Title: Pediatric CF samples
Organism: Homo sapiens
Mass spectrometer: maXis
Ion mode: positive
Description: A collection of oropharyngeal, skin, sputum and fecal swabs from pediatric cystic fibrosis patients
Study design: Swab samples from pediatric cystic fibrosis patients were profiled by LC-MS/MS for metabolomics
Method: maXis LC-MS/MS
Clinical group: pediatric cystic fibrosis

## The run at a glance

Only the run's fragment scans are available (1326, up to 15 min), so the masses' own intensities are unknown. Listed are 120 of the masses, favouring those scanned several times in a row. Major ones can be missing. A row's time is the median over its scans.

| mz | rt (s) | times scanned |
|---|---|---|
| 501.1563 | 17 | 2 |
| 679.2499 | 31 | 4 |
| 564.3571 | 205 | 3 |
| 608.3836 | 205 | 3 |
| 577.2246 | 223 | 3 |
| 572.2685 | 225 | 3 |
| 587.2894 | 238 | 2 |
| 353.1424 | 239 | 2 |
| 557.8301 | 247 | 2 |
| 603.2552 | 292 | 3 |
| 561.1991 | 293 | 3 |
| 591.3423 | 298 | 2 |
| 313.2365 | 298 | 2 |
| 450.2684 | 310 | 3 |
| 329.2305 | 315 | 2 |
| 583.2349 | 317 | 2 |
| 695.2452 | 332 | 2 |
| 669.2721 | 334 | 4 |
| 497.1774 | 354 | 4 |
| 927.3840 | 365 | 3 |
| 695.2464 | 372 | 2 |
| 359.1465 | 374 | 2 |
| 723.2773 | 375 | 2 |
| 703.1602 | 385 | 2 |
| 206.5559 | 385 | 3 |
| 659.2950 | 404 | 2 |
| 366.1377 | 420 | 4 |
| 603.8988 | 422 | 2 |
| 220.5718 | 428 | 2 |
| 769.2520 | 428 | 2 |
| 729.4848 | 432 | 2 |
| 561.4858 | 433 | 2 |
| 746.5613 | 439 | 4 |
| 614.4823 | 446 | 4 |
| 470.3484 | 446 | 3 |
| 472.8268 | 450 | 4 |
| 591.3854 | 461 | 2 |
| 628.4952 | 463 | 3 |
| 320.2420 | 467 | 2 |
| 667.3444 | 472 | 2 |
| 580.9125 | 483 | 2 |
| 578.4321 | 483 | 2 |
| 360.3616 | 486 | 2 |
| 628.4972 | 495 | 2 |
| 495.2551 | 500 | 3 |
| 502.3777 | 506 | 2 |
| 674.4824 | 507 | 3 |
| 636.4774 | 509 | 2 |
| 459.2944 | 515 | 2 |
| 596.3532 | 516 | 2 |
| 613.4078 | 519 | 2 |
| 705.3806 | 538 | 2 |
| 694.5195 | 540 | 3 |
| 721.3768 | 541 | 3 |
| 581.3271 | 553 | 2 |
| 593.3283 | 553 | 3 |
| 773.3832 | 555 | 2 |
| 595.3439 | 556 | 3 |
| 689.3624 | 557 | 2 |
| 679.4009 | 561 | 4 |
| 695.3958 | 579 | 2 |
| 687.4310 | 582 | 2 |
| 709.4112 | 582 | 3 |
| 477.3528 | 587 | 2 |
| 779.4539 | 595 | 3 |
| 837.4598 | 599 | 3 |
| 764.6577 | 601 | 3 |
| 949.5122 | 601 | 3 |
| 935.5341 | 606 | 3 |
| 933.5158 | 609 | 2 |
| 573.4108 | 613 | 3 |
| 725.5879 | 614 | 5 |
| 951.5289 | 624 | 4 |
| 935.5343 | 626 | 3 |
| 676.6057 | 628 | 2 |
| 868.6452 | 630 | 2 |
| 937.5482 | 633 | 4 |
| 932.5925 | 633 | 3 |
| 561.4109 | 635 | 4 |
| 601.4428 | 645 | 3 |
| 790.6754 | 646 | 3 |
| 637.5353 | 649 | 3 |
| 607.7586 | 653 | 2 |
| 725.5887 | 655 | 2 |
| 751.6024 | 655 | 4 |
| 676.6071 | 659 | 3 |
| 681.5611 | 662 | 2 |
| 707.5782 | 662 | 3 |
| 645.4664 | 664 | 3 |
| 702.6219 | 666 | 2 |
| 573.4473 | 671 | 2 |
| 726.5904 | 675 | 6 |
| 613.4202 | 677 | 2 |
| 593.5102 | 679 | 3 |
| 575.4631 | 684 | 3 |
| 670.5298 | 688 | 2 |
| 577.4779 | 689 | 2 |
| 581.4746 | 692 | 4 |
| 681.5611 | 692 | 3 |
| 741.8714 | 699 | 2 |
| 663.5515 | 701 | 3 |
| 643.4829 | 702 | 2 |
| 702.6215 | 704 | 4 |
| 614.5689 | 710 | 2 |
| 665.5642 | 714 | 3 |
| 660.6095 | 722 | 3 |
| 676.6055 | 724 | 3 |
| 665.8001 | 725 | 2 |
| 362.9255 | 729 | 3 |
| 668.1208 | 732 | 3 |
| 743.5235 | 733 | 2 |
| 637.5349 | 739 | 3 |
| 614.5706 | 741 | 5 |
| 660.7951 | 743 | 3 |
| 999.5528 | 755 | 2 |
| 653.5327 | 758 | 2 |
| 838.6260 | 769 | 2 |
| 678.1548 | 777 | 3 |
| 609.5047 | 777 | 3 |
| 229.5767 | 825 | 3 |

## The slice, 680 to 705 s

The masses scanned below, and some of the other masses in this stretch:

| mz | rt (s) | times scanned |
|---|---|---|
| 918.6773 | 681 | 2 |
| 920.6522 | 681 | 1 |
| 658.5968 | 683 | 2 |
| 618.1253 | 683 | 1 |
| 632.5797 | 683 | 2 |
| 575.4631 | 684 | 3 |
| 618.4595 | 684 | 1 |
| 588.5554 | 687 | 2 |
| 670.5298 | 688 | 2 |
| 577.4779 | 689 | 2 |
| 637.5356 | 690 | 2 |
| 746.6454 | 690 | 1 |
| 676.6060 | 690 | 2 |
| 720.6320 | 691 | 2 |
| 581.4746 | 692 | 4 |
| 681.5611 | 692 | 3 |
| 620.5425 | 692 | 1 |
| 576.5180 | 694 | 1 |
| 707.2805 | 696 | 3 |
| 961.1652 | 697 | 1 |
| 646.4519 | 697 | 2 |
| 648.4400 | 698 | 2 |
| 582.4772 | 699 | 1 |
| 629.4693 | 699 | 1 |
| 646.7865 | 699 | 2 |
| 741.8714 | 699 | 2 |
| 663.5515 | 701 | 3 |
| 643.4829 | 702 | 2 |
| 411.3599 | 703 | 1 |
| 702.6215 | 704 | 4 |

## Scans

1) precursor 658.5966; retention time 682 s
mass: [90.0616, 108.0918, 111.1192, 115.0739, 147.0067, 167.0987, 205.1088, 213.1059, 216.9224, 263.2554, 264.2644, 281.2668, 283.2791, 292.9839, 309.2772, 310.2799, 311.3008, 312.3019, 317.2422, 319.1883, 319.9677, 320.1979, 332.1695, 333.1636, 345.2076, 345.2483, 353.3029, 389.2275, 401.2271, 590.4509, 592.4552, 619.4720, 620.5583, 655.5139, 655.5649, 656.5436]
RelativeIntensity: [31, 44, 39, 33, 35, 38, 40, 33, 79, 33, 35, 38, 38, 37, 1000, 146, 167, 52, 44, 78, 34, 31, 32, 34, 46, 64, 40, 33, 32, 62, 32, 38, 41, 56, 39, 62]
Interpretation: Tentative formulas, best first: C39H80NO6+ 0.46.

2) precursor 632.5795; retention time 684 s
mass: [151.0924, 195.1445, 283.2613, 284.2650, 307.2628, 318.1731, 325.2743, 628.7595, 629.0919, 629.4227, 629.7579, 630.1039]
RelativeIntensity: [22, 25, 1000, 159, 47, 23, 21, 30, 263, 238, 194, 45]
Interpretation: Tentative composition C37H78NO6+.
Chance of each structure for C37H74O6 [M+NH4]+:
- CCCCCCCCCCCCCCCC(=O)OCCOCCOCCOCCOCCCCCCCCCCCCC (0.49)
- something else (0.51)
Peak assignments:
- 283.2613: C18H35O2+
- 307.2628: C20H35O2+

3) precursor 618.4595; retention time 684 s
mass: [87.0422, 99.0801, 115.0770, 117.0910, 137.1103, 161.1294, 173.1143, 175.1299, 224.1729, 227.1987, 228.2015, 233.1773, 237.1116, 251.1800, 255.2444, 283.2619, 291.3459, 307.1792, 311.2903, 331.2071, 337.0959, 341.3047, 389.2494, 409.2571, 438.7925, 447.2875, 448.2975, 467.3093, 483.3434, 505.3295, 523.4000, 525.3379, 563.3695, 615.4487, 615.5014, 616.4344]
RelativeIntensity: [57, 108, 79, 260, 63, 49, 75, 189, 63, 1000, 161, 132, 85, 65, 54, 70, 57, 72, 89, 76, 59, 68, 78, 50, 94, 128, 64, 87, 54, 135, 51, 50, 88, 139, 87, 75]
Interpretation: Small ions: 117.0910 C6H13O2+, 99.0801 C6H11O+.

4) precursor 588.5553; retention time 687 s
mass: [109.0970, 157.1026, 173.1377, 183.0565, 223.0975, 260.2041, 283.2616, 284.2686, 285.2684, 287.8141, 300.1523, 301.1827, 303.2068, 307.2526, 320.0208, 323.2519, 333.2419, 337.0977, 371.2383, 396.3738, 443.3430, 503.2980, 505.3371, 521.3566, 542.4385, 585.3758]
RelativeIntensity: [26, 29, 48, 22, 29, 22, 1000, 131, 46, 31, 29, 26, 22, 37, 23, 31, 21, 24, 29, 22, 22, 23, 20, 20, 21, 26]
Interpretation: C35H74NO5+; most likely C35H70O5 as [M+NH4]+. No structure assigned.
Chance of each structure for C35H70O5 [M+NH4]+:
- 2-[2-(2-tridecoxyethoxy)ethoxy]ethyl hexadecanoate, CCCCCCCCCCCCCCCC(=O)OCCOCCOCCOCCCCCCCCCCCCC (0.52)
- something else (0.48)
Peak assignments:
- 283.2616: C18H35O2+

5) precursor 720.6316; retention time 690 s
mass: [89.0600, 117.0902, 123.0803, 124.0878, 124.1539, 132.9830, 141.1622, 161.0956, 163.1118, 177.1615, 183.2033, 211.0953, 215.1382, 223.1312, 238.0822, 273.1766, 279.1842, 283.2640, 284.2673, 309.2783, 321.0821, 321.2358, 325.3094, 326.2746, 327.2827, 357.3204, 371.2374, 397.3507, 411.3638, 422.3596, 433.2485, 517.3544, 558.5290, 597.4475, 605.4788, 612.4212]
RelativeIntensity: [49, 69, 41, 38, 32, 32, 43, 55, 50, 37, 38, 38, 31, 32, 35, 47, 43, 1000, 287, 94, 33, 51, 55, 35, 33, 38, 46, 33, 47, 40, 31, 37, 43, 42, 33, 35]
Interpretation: Tentative composition C41H86NO8+. This scan alone may not settle the call.

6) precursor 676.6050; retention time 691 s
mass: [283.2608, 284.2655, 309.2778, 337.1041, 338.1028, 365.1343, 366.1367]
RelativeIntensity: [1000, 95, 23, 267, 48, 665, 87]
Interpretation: Tentative composition C39H82NO7+.

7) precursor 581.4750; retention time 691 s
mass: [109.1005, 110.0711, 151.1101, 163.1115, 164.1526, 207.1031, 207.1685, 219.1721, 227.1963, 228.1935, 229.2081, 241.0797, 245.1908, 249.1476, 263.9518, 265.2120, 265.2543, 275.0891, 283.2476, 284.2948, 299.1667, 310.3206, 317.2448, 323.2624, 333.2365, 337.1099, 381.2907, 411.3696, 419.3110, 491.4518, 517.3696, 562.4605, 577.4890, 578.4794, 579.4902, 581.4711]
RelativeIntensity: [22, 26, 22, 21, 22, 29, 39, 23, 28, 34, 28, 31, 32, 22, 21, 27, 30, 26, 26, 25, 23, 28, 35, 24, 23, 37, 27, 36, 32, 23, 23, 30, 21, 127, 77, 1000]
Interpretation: Tentative composition C33H66NaO6+. This ion alone may not settle the call.

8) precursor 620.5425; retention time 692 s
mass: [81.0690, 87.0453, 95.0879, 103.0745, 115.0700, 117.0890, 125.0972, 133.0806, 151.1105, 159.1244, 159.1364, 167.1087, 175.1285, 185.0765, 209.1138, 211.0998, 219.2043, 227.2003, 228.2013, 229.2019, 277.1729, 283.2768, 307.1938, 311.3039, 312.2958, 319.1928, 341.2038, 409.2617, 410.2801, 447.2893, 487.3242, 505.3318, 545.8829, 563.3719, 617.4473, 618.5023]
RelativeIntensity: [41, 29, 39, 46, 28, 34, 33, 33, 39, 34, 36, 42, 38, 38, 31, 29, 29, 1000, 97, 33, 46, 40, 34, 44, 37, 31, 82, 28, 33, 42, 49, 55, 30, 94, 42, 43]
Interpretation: [M+NH4]+ of C35H70O7; a weak lead is CCCCCCCCCCCCCOCCOCCOCCOCCOCCOC(=O)CCCCCCCCCCC or something close to it. This scan alone may not settle the call.
Peak assignments:
- 81.0690: C6H9+
- 103.0745: C5H11O2+
- 227.2003: C14H27O2+

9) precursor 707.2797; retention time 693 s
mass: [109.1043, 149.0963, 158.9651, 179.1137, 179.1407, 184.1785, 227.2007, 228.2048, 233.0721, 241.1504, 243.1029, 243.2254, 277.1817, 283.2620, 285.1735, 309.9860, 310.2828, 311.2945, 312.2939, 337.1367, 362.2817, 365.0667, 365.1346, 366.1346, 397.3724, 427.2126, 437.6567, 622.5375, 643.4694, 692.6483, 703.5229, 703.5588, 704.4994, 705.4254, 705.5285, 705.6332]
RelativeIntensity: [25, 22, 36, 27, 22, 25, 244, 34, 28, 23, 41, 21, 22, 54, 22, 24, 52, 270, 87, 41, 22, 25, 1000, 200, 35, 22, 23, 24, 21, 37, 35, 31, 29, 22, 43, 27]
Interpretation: Tentative composition C40H44NaO10+.
Peak assignments:
- 227.2007: C14H27O2+
- 365.1346: C20H22NaO5+

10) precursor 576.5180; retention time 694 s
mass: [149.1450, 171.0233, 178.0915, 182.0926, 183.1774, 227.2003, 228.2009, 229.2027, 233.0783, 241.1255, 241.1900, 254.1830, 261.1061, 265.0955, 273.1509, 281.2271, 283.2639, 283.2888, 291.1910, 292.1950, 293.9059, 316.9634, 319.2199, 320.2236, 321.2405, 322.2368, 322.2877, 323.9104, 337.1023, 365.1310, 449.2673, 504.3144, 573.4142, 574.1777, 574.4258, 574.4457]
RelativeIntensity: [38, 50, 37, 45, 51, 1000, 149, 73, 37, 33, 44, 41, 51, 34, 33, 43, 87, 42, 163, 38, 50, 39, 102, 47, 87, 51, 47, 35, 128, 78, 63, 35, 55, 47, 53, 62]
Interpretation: [M+NH4]+ of C33H66O6; a weak lead is 2-[2-[2-(2-tridecoxyethoxy)ethoxy]ethoxy]ethyl dodecanoate, CCCCCCCCCCCCCOCCOCCOCCOCCOC(=O)CCCCCCCCCCC or something close to it. This scan alone may not settle the call.
Peak assignments:
- 227.2003: C14H27O2+

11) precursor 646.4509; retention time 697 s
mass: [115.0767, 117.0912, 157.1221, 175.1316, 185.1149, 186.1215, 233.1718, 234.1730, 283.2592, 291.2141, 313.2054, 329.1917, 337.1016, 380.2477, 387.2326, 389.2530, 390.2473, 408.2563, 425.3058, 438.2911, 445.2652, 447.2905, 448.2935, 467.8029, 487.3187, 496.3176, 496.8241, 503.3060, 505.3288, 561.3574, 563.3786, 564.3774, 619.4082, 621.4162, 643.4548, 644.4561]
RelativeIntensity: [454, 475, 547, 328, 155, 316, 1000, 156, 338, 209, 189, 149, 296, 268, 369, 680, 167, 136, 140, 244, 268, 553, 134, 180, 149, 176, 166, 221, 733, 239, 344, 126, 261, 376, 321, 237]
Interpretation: Small ions: 157.1221 C9H17O2+, 117.0912 C6H13O2+.

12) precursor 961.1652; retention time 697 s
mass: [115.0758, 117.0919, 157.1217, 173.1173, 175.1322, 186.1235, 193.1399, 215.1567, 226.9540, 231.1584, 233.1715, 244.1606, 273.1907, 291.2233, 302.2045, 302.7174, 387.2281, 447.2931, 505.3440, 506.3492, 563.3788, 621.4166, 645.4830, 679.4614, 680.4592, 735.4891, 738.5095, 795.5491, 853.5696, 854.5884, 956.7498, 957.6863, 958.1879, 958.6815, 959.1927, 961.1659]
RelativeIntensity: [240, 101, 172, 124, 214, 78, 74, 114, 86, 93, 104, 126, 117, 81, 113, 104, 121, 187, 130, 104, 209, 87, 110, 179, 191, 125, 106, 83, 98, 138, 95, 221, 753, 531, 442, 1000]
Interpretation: Small ions: 173.1173 C9H17O3+, 115.0758 C6H11O2+.

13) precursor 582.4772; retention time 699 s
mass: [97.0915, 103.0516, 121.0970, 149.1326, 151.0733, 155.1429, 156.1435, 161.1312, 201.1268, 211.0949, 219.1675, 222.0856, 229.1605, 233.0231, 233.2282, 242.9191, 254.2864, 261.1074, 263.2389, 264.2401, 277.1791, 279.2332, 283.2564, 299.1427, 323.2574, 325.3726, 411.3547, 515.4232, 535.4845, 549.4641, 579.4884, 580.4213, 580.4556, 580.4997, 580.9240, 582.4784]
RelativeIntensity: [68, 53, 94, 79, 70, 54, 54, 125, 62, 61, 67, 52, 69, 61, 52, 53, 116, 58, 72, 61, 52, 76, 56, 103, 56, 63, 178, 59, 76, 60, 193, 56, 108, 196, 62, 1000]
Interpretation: Small ions: 161.1312 C12H17+, 155.1429 C10H19O+, 149.1326 C11H17+, 121.0970 C4H13N2O2+.

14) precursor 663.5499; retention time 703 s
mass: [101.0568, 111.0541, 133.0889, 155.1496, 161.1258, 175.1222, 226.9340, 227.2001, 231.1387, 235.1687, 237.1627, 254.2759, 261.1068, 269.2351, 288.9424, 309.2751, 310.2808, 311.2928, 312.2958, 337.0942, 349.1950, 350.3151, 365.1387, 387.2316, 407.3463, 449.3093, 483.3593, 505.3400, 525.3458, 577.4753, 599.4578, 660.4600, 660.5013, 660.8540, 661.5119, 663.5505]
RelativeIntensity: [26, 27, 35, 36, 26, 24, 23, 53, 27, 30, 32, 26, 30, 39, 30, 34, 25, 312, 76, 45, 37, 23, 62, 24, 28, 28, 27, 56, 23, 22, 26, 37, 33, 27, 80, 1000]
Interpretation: Tentative composition C41H75O6+. This scan alone may not settle the call.

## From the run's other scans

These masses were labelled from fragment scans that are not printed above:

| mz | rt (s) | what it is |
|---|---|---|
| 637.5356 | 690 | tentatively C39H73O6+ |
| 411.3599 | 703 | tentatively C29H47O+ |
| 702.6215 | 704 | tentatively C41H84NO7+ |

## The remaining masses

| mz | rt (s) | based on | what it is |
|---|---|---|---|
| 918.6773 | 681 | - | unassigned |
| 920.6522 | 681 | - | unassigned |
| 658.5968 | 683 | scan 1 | unassigned |
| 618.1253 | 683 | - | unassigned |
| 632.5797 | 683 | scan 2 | tentatively C37H78NO6+ |
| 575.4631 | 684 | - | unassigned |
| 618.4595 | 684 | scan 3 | unassigned |
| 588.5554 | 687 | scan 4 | probably C35H70O5 [M+NH4]+ |
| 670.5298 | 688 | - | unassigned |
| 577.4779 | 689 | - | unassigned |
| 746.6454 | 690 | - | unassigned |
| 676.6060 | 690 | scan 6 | tentatively C39H82NO7+ |
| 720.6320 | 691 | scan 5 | tentatively C41H86NO8+ |
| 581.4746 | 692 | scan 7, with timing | probably [M+Na]+ of the molecule that gives 576.5180 (C33H66O6), usually a lab contaminant |
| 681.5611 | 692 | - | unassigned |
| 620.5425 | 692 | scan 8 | tentatively CCCCCCCCCCCCCOCCOCCOCCOCCOCCOC(=O)CCCCCCCCCCC or an isomer, C35H70O7 [M+NH4]+, usually a lab contaminant |
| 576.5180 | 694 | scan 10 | tentatively 2-[2-[2-(2-tridecoxyethoxy)ethoxy]ethoxy]ethyl dodecanoate or an isomer, C33H66O6 [M+NH4]+, usually a lab contaminant |
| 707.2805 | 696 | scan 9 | tentatively C40H44NaO10+ |
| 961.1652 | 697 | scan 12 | unassigned |
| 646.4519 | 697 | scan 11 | unassigned |
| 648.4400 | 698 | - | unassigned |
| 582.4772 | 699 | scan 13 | unassigned |
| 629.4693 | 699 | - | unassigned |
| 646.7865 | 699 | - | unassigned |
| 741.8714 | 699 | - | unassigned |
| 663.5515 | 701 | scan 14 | tentatively C41H75O6+ |
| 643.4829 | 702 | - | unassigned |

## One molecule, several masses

- At 694 s, 2 masses probably come from one molecule, tentatively 2-[2-[2-(2-tridecoxyethoxy)ethoxy]ethoxy]ethyl dodecanoate or an isomer (C33H66O6), usually a lab contaminant: 576.5180 [M+NH4]+ and 581.4746 [M+Na]+.